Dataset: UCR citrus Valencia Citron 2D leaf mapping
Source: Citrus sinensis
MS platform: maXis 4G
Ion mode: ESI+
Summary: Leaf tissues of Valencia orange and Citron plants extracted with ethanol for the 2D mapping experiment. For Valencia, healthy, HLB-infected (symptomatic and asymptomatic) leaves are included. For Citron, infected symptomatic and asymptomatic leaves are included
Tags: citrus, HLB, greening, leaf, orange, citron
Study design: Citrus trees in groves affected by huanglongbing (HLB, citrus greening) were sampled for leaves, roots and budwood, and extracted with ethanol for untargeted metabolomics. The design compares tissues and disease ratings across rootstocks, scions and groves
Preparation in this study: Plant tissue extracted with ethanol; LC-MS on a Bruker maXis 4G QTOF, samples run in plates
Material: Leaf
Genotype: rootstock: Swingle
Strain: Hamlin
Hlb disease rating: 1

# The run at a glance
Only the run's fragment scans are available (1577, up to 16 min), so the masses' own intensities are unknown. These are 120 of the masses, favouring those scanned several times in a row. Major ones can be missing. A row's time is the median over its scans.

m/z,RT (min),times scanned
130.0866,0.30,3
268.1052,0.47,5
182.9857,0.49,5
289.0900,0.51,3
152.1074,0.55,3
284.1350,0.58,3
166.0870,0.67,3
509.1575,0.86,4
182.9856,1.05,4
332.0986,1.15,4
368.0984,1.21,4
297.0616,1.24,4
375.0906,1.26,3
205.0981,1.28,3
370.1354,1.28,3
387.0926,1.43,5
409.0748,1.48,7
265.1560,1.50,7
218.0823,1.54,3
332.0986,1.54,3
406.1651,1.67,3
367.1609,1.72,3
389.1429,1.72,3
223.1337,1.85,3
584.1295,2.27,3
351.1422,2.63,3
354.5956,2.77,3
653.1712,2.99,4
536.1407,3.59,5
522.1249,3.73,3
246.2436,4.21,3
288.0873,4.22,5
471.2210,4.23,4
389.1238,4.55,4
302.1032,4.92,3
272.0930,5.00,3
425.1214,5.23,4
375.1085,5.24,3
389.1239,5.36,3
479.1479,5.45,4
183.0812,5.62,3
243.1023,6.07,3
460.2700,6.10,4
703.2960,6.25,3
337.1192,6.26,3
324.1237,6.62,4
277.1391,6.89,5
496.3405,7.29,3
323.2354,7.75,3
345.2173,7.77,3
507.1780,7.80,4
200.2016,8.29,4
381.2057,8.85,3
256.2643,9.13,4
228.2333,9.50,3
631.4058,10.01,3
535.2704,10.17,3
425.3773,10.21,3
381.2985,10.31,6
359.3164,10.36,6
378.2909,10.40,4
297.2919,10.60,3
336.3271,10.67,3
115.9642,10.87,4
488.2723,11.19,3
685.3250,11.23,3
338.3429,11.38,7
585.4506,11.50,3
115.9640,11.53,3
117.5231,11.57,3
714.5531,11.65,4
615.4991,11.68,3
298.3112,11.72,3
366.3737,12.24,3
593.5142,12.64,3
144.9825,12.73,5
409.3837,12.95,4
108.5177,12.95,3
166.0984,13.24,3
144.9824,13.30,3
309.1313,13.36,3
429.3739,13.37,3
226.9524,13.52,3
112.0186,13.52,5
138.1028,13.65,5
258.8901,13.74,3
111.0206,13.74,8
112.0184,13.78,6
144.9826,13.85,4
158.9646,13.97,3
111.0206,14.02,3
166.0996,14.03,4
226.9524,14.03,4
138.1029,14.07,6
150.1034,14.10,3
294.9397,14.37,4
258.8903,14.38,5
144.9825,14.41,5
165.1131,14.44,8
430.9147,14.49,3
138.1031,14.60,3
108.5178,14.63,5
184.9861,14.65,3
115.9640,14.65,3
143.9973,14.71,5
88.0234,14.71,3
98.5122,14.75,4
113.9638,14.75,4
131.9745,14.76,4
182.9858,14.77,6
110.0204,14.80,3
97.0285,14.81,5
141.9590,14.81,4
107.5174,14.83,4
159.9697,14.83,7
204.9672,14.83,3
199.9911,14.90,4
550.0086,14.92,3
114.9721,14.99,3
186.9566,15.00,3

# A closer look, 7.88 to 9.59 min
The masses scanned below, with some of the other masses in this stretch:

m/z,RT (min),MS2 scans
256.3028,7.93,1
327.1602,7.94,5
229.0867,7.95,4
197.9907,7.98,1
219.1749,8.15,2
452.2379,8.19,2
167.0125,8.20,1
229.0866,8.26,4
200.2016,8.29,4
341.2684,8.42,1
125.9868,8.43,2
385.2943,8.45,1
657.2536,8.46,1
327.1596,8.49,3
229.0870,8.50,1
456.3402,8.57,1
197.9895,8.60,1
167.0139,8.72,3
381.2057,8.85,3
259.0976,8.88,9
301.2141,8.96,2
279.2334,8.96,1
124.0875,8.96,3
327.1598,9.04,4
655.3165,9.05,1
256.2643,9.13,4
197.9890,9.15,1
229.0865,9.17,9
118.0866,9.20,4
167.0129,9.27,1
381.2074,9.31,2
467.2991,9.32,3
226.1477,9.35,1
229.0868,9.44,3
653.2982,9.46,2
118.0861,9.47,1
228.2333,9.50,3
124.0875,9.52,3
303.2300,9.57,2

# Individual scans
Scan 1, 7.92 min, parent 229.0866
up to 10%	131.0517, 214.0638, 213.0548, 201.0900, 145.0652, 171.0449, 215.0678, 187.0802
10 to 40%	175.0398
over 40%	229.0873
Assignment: The ion is C14H13O3+. (p = 0.99).
Peak formulas, by exact mass:
229.0873: C14H13O3+ (precursor)
213.0548: C13H9O3+ (CH4 lost)
201.0900: C13H13O2+ (CO lost)
175.0398: C10H7O3+ (C4H6 lost)
171.0449: C11H7O2+ (C3H6O lost)
145.0652: C10H9O+ (C4H4O2 lost)

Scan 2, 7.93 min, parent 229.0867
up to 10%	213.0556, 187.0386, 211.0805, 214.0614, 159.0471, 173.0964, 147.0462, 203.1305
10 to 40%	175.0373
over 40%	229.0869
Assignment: The ion is C14H13O3+. (p = 1.00).
Peak formulas, by exact mass:
229.0869: C14H13O3+ (precursor)
213.0556: C13H9O3+ (CH4 lost)
187.0386: C11H7O3+ (C3H6 lost)
175.0373: C10H7O3+ (C4H6 lost)
173.0964: C12H13O+ (C2O2 lost)
Chance of each structure:
Seselin, CC1(C)C=Cc2c(ccc3ccc(=O)oc23)O1 as [M+H]+ (0.24)
Marmesin, CC(C)(O)C1Cc2cc3ccc(=O)oc3cc2O1 as [M+H-H2O]+ (0.18)
2,2-dimethylpyrano[3,2-h]chromen-9-one, CC1(C)C=Cc2ccc3ccc(=O)oc3c2O1 as [M+H]+ (0.06)
2-prop-1-en-2-yl-2,3-dihydrofuro[2,3-g]chromen-6-one, C=C(C)C1Cc2cc3oc(=O)ccc3cc2O1 as [M+H]+ (0.05)
not listed (0.47)

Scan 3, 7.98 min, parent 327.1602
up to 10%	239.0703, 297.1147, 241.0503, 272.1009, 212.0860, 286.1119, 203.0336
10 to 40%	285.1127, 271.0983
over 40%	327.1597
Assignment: Ion C20H23O4+, likely [M+H]+ of C20H22O4; structure open. (p = 0.95).
Peak formulas, by exact mass:
327.1597: C20H23O4+ (precursor)
285.1127: C17H17O4+ (C3H6 lost)
271.0983: C16H15O4+ (C4H8 lost)
241.0503: C14H9O4+ (C6H14 lost)
239.0703: C15H11O3+ (C5H12O lost)
203.0336: C11H7O4+
Chance of each structure for C20H22O4 [M+H]+:
Dentatin, C=CC(C)(C)c1c2c(c(OC)c3ccc(=O)oc13)C=CC(C)(C)O2 (0.17)
C=CC(C)(C)c1c(OC)c2c(c3ccc(=O)oc13)OC(C)(C)C=C2 (0.17)
not listed (0.66)

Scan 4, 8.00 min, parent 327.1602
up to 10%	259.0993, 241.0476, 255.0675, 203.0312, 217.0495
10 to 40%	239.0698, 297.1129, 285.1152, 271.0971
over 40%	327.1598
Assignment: Ion C20H23O4+, likely [M+H]+ of C20H22O4; structure open. (p = 0.96).
Peak formulas, by exact mass:
327.1598: C20H23O4+ (precursor)
297.1129: C18H17O4+ (C2H6 lost)
271.0971: C16H15O4+ (C4H8 lost)
241.0476: C14H9O4+ (C6H14 lost)
239.0698: C15H11O3+ (C5H12O lost)
217.0495: C12H9O4+
Chance of each structure for C20H22O4 [M+H]+:
Dentatin, C=CC(C)(C)c1c2c(c(OC)c3ccc(=O)oc13)C=CC(C)(C)O2 (0.17)
C=CC(C)(C)c1c(OC)c2c(c3ccc(=O)oc13)OC(C)(C)C=C2 (0.17)
not listed (0.66)

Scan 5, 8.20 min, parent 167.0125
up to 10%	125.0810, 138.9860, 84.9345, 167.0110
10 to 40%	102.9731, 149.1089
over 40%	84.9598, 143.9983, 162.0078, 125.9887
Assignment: Likely inorganic or metal-containing ion. (p = 0.80)

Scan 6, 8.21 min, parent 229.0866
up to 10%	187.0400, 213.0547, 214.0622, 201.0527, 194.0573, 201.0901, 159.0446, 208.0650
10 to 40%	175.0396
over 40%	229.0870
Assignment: The ion is C14H13O3+. (p = 1.00).
Peak formulas, by exact mass:
229.0870: C14H13O3+ (precursor)
213.0547: C13H9O3+ (CH4 lost)
201.0901: C13H13O2+ (CO lost)
201.0527: C12H9O3+ (C2H4 lost)
187.0400: C11H7O3+ (C3H6 lost)
175.0396: C10H7O3+ (C4H6 lost)
159.0446: C10H7O2+ (C4H6O lost)

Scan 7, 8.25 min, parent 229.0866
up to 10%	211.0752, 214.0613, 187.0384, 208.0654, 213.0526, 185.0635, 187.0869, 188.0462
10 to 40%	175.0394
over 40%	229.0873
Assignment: The ion is C14H13O3+. (p = 0.96).
Peak formulas, by exact mass:
229.0873: C14H13O3+ (precursor)
213.0526: C13H9O3+ (CH4 lost)
211.0752: C14H11O2+ (H2O lost)
187.0384: C11H7O3+ (C3H6 lost)
175.0394: C10H7O3+ (C4H6 lost)
Chance of each structure:
Seselin, CC1(C)C=Cc2c(ccc3ccc(=O)oc23)O1 as [M+H]+ (0.41)
Marmesin, CC(C)(O)C1Cc2cc3ccc(=O)oc3cc2O1 as [M+H-H2O]+ (0.06)
not listed (0.53)

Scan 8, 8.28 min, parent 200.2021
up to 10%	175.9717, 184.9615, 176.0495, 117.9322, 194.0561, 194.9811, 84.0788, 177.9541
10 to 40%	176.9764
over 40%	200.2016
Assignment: Best ion formula, uncertain: C12H26NO+. A better scan would help confirm this.

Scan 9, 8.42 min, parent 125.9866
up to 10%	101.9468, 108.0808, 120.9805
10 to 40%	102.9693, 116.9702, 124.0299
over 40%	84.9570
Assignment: Likely calcium adduct ion: CaC3H4NO2+. (p = 0.65)

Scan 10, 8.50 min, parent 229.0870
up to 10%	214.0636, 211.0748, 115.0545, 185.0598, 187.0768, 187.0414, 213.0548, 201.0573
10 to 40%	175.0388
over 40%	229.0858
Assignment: The ion is C14H13O3+. (p = 0.91).
Peak formulas, by exact mass:
229.0858: C14H13O3+ (precursor)
213.0548: C13H9O3+ (CH4 lost)
211.0748: C14H11O2+ (H2O lost)
187.0768: C12H11O2+ (C2H2O lost)
185.0598: C12H9O2+ (C2H4O lost)
175.0388: C10H7O3+ (C4H6 lost)
115.0545: C9H7+
Chance of each structure:
Marmesin, CC(C)(O)C1Cc2cc3ccc(=O)oc3cc2O1 as [M+H-H2O]+ (0.07)
Seselin, CC1(C)C=Cc2c(ccc3ccc(=O)oc23)O1 as [M+H]+ (0.06)
not listed (0.87)

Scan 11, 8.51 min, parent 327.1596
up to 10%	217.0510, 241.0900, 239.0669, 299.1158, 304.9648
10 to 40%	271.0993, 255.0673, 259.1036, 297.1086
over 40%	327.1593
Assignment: Best ion formula, uncertain: C20H23O4+.

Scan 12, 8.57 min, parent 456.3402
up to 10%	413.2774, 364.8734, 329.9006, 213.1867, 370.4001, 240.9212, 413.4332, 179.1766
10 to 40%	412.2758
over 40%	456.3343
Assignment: Best ion formula, uncertain: C31H42N3+. A better scan would help confirm this.

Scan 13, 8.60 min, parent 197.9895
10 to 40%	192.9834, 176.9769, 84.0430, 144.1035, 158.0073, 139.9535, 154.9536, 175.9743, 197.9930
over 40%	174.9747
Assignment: Likely inorganic or metal-containing ion. A better scan would help confirm this. (p = 0.78)

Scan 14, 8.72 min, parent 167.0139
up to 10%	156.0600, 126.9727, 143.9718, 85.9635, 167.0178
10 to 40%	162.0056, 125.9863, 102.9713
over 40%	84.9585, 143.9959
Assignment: Likely manganese adduct ion: MnC6H10NO+. (p = 0.63)

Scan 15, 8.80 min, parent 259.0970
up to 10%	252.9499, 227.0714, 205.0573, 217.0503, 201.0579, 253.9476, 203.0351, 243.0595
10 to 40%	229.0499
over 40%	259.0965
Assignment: Tentatively Xanthoxyletin, COc1c2c(cc3oc(=O)ccc13)OC(C)(C)C=C2 or a related isomer (C15H14O4, [M+H]+).

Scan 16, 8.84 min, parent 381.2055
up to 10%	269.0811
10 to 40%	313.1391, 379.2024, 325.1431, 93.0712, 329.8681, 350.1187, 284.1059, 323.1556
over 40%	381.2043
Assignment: Best ion formula, uncertain: C24H29O4+. A better scan would help confirm this.

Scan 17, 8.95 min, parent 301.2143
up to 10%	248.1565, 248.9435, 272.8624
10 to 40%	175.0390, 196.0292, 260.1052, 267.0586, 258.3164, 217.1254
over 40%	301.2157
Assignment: Best ion formula, uncertain: C18H30NaO2+. Another ion of the same compound would help confirm this.

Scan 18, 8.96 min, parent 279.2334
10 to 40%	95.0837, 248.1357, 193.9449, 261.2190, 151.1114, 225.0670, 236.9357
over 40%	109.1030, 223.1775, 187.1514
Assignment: Formula: undetermined. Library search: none.

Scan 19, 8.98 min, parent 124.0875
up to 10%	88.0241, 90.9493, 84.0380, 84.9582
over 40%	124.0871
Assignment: Best ion formula, uncertain: C6H10N3+. A better scan would help confirm this.

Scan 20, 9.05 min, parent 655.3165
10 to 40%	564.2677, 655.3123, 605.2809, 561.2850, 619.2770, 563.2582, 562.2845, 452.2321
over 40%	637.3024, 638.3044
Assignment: Best ion formula, uncertain: C37H43N4O7+. A better scan would help confirm this. (p = 0.76).
Peak formulas, by exact mass:
655.3123: C37H43N4O7+ (precursor)
637.3024: C37H41N4O6+ (H2O lost)
564.2677: C31H38N3O7+ (C6H5N lost)
563.2582: C35H35N2O5+ (C2H8N2O2 lost)
452.2321: C29H30N3O2+

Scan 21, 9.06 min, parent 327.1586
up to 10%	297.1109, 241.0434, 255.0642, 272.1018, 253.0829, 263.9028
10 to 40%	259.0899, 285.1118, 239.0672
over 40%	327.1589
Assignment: Ion C20H23O4+, likely [M+H]+ of C20H22O4; structure open.

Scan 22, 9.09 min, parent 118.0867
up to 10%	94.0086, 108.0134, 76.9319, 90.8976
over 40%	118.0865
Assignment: Best ion formula, uncertain: C5H12NO2+.

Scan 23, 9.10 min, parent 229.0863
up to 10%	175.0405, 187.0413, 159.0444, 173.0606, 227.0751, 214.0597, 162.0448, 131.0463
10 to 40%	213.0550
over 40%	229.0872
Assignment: The ion is C14H13O3+.

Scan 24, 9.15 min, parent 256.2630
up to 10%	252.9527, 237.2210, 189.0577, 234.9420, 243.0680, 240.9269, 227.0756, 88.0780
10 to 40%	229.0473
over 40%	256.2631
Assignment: Best ion formula, uncertain: C16H34NO+. A better scan would help confirm this.

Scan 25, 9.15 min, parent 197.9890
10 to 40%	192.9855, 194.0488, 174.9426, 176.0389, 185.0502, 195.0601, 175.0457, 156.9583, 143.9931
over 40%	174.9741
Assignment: Likely inorganic or metal-containing ion. A better scan would help confirm this. (p = 0.77)

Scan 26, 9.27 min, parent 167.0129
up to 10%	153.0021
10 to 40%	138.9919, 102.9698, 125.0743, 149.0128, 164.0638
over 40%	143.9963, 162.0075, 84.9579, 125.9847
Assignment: Likely calcium adduct ion: CaC5H7N2O2+. A better scan would help confirm this. (p = 0.84)

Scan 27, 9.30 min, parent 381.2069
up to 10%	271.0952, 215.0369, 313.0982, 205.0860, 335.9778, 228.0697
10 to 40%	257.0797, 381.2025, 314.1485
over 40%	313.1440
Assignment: Ion C24H29O4+, likely [M+H]+ of C24H28O4; structure open. (p = 0.81). Likely class: Coumarins and derivatives. A better scan would help confirm this.
Peak formulas, by exact mass:
381.2025: C24H29O4+ (precursor)
313.1440: C19H21O4+ (C5H8 lost)
271.0952: C16H15O4+
257.0797: C15H13O4+
205.0860: C12H13O3+
Chance of each structure for C24H28O4 [M+H]+:
Ponfolin, C=CC(C)(C)Oc1c2c(c(C(C)(C)C=C)c3oc(=O)ccc13)OC(C)(C)C=C2 (0.39)
Clausarin, C=CC(C)(C)c1cc2c(O)c3c(c(C(C)(C)C=C)c2oc1=O)OC(C)(C)C=C3 (0.05)
not listed (0.56)

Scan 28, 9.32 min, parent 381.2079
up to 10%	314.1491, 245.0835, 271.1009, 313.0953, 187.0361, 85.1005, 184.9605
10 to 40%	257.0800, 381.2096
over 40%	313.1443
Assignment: Ion C24H29O4+, likely [M+H]+ of C24H28O4; structure open. A better scan would help confirm this. (p = 0.81).
Peak formulas, by exact mass:
381.2096: C24H29O4+ (precursor)
313.1443: C19H21O4+ (C5H8 lost)
257.0800: C15H13O4+
85.1005: C6H13+
Chance of each structure for C24H28O4 [M+H]+:
Ponfolin, C=CC(C)(C)Oc1c2c(c(C(C)(C)C=C)c3oc(=O)ccc13)OC(C)(C)C=C2 (0.39)
Clausarin, C=CC(C)(C)c1cc2c(O)c3c(c(C(C)(C)C=C)c2oc1=O)OC(C)(C)C=C3 (0.05)
not listed (0.56)

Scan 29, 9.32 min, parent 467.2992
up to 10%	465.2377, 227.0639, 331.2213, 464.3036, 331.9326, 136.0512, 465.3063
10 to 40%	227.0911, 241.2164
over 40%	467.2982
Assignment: Best ion formula, uncertain: C24H44NaO7+. Another ion of the same compound would help confirm this. (p = 0.79).
Peak formulas, by exact mass:
467.2982: C24H44NaO7+ (precursor)
331.2213: C19H32NaO3+
241.2164: C15H29O2+
227.0911: C11H15O5+

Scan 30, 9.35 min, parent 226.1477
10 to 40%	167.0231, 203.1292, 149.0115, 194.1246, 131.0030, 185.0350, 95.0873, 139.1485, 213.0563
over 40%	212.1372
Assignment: Formula: undetermined. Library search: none.

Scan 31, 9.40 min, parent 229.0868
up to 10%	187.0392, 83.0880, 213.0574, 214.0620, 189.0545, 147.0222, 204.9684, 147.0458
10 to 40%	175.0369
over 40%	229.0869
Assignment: Best ion formula, uncertain: C14H13O3+.

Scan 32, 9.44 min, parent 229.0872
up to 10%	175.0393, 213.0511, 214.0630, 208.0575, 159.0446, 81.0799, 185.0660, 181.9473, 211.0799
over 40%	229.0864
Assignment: Best ion formula, uncertain: C14H13O3+.

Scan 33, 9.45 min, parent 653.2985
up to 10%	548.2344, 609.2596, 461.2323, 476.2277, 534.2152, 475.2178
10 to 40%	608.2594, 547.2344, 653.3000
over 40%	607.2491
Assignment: Ion C37H41N4O7+, likely [M+H]+ of C37H40N4O7; structure open. (p = 0.90).
Peak formulas, by exact mass:
653.3000: C37H41N4O7+ (precursor)
609.2596: C36H37N2O7+ (CH4N2 lost)
607.2491: C35H35N4O6+ (C2H6O lost)
548.2344: C30H34N3O7+
547.2344: C33H31N4O4+
534.2152: C36H28N3O2+

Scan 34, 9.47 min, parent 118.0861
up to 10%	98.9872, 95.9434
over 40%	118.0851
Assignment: Best ion formula, uncertain: C5H12NO2+.

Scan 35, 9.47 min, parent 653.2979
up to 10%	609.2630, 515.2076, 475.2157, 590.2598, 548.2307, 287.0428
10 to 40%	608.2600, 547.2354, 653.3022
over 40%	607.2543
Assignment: Ion C37H41N4O7+, likely [M+H]+ of C37H40N4O7; structure open. (p = 0.91).
Peak formulas, by exact mass:
653.3022: C37H41N4O7+ (precursor)
607.2543: C35H35N4O6+ (C2H6O lost)
590.2598: C36H36N3O5+ (CH5NO2 lost)
547.2354: C33H31N4O4+
515.2076: C31H31O7+

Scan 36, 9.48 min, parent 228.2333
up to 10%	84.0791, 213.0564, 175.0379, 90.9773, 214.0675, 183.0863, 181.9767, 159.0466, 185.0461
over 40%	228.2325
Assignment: Best ion formula, uncertain: C14H30NO+. A better scan would help confirm this.

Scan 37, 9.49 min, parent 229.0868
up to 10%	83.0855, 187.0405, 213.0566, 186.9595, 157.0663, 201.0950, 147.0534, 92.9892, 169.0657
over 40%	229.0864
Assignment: Best ion formula, uncertain: C14H13O3+.

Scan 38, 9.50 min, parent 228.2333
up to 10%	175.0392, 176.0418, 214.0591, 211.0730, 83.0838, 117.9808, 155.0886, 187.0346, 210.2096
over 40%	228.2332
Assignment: Best ion formula, uncertain: C14H30NO+. A better scan would help confirm this.

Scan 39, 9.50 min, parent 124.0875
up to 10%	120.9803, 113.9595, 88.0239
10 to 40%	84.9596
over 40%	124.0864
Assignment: Best ion formula, uncertain: C6H10N3+. A better scan would help confirm this.

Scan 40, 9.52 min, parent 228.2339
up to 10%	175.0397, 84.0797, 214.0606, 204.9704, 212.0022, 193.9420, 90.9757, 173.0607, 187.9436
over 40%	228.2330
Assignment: Best ion formula, uncertain: C14H30NO+. A better scan would help confirm this.

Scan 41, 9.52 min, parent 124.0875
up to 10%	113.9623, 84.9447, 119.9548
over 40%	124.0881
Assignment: Best ion formula, uncertain: C6H10N3+. A better scan would help confirm this.

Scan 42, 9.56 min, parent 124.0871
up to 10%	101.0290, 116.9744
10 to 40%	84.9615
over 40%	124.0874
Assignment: Best ion formula, uncertain: C6H10N3+.

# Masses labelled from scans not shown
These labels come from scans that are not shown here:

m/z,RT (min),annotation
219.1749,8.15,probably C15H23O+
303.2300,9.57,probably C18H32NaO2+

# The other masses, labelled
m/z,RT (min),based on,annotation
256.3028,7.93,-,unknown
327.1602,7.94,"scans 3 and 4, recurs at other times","probably C20H22O4 [M+H]+ (perhaps background, or a peak's tail)"
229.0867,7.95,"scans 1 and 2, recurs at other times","C14H13O3+ (perhaps background, or a peak's tail)"
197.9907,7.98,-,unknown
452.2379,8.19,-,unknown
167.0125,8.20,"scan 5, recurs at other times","probably an inorganic or metal-containing ion (perhaps background, or a peak's tail)"
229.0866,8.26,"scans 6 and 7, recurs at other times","C14H13O3+ (perhaps background, or a peak's tail)"
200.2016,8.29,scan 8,tentatively C12H26NO+
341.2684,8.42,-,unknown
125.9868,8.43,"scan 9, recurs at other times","probably a calcium adduct ion (perhaps background, or a peak's tail)"
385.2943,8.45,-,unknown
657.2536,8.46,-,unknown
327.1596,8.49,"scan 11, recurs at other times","tentatively C20H23O4+ (perhaps background, or a peak's tail)"
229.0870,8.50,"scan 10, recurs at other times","C14H13O3+ (perhaps background, or a peak's tail)"
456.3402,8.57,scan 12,tentatively C31H42N3+
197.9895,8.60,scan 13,probably an inorganic or metal-containing ion
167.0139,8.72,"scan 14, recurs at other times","probably a manganese adduct ion (perhaps background, or a peak's tail)"
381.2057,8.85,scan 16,tentatively C24H29O4+
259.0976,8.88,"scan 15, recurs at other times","tentatively Xanthoxyletin or an isomer, C15H14O4 [M+H]+ (perhaps background, or a peak's tail)"
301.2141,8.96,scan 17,tentatively C18H30NaO2+
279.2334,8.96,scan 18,unknown
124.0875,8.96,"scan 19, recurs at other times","tentatively C6H10N3+ (perhaps background, or a peak's tail)"
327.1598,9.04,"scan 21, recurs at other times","probably C20H22O4 [M+H]+ (perhaps background, or a peak's tail)"
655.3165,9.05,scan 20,tentatively C37H43N4O7+
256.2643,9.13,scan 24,tentatively C16H34NO+
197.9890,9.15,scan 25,probably an inorganic or metal-containing ion
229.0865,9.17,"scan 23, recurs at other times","probably C14H13O3+ (perhaps background, or a peak's tail)"
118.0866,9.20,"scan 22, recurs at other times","tentatively C5H12NO2+ (perhaps background, or a peak's tail)"
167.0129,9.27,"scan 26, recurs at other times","probably a calcium adduct ion (perhaps background, or a peak's tail)"
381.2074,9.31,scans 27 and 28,probably C24H28O4 [M+H]+
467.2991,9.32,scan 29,tentatively C24H44NaO7+
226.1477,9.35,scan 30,unknown
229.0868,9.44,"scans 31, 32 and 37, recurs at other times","tentatively C14H13O3+ (perhaps background, or a peak's tail)"
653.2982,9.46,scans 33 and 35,probably C37H40N4O7 [M+H]+
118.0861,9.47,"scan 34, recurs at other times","tentatively C5H12NO2+ (perhaps background, or a peak's tail)"
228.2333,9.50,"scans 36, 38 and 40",tentatively C14H30NO+
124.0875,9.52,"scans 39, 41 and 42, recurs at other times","tentatively C6H10N3+ (perhaps background, or a peak's tail)"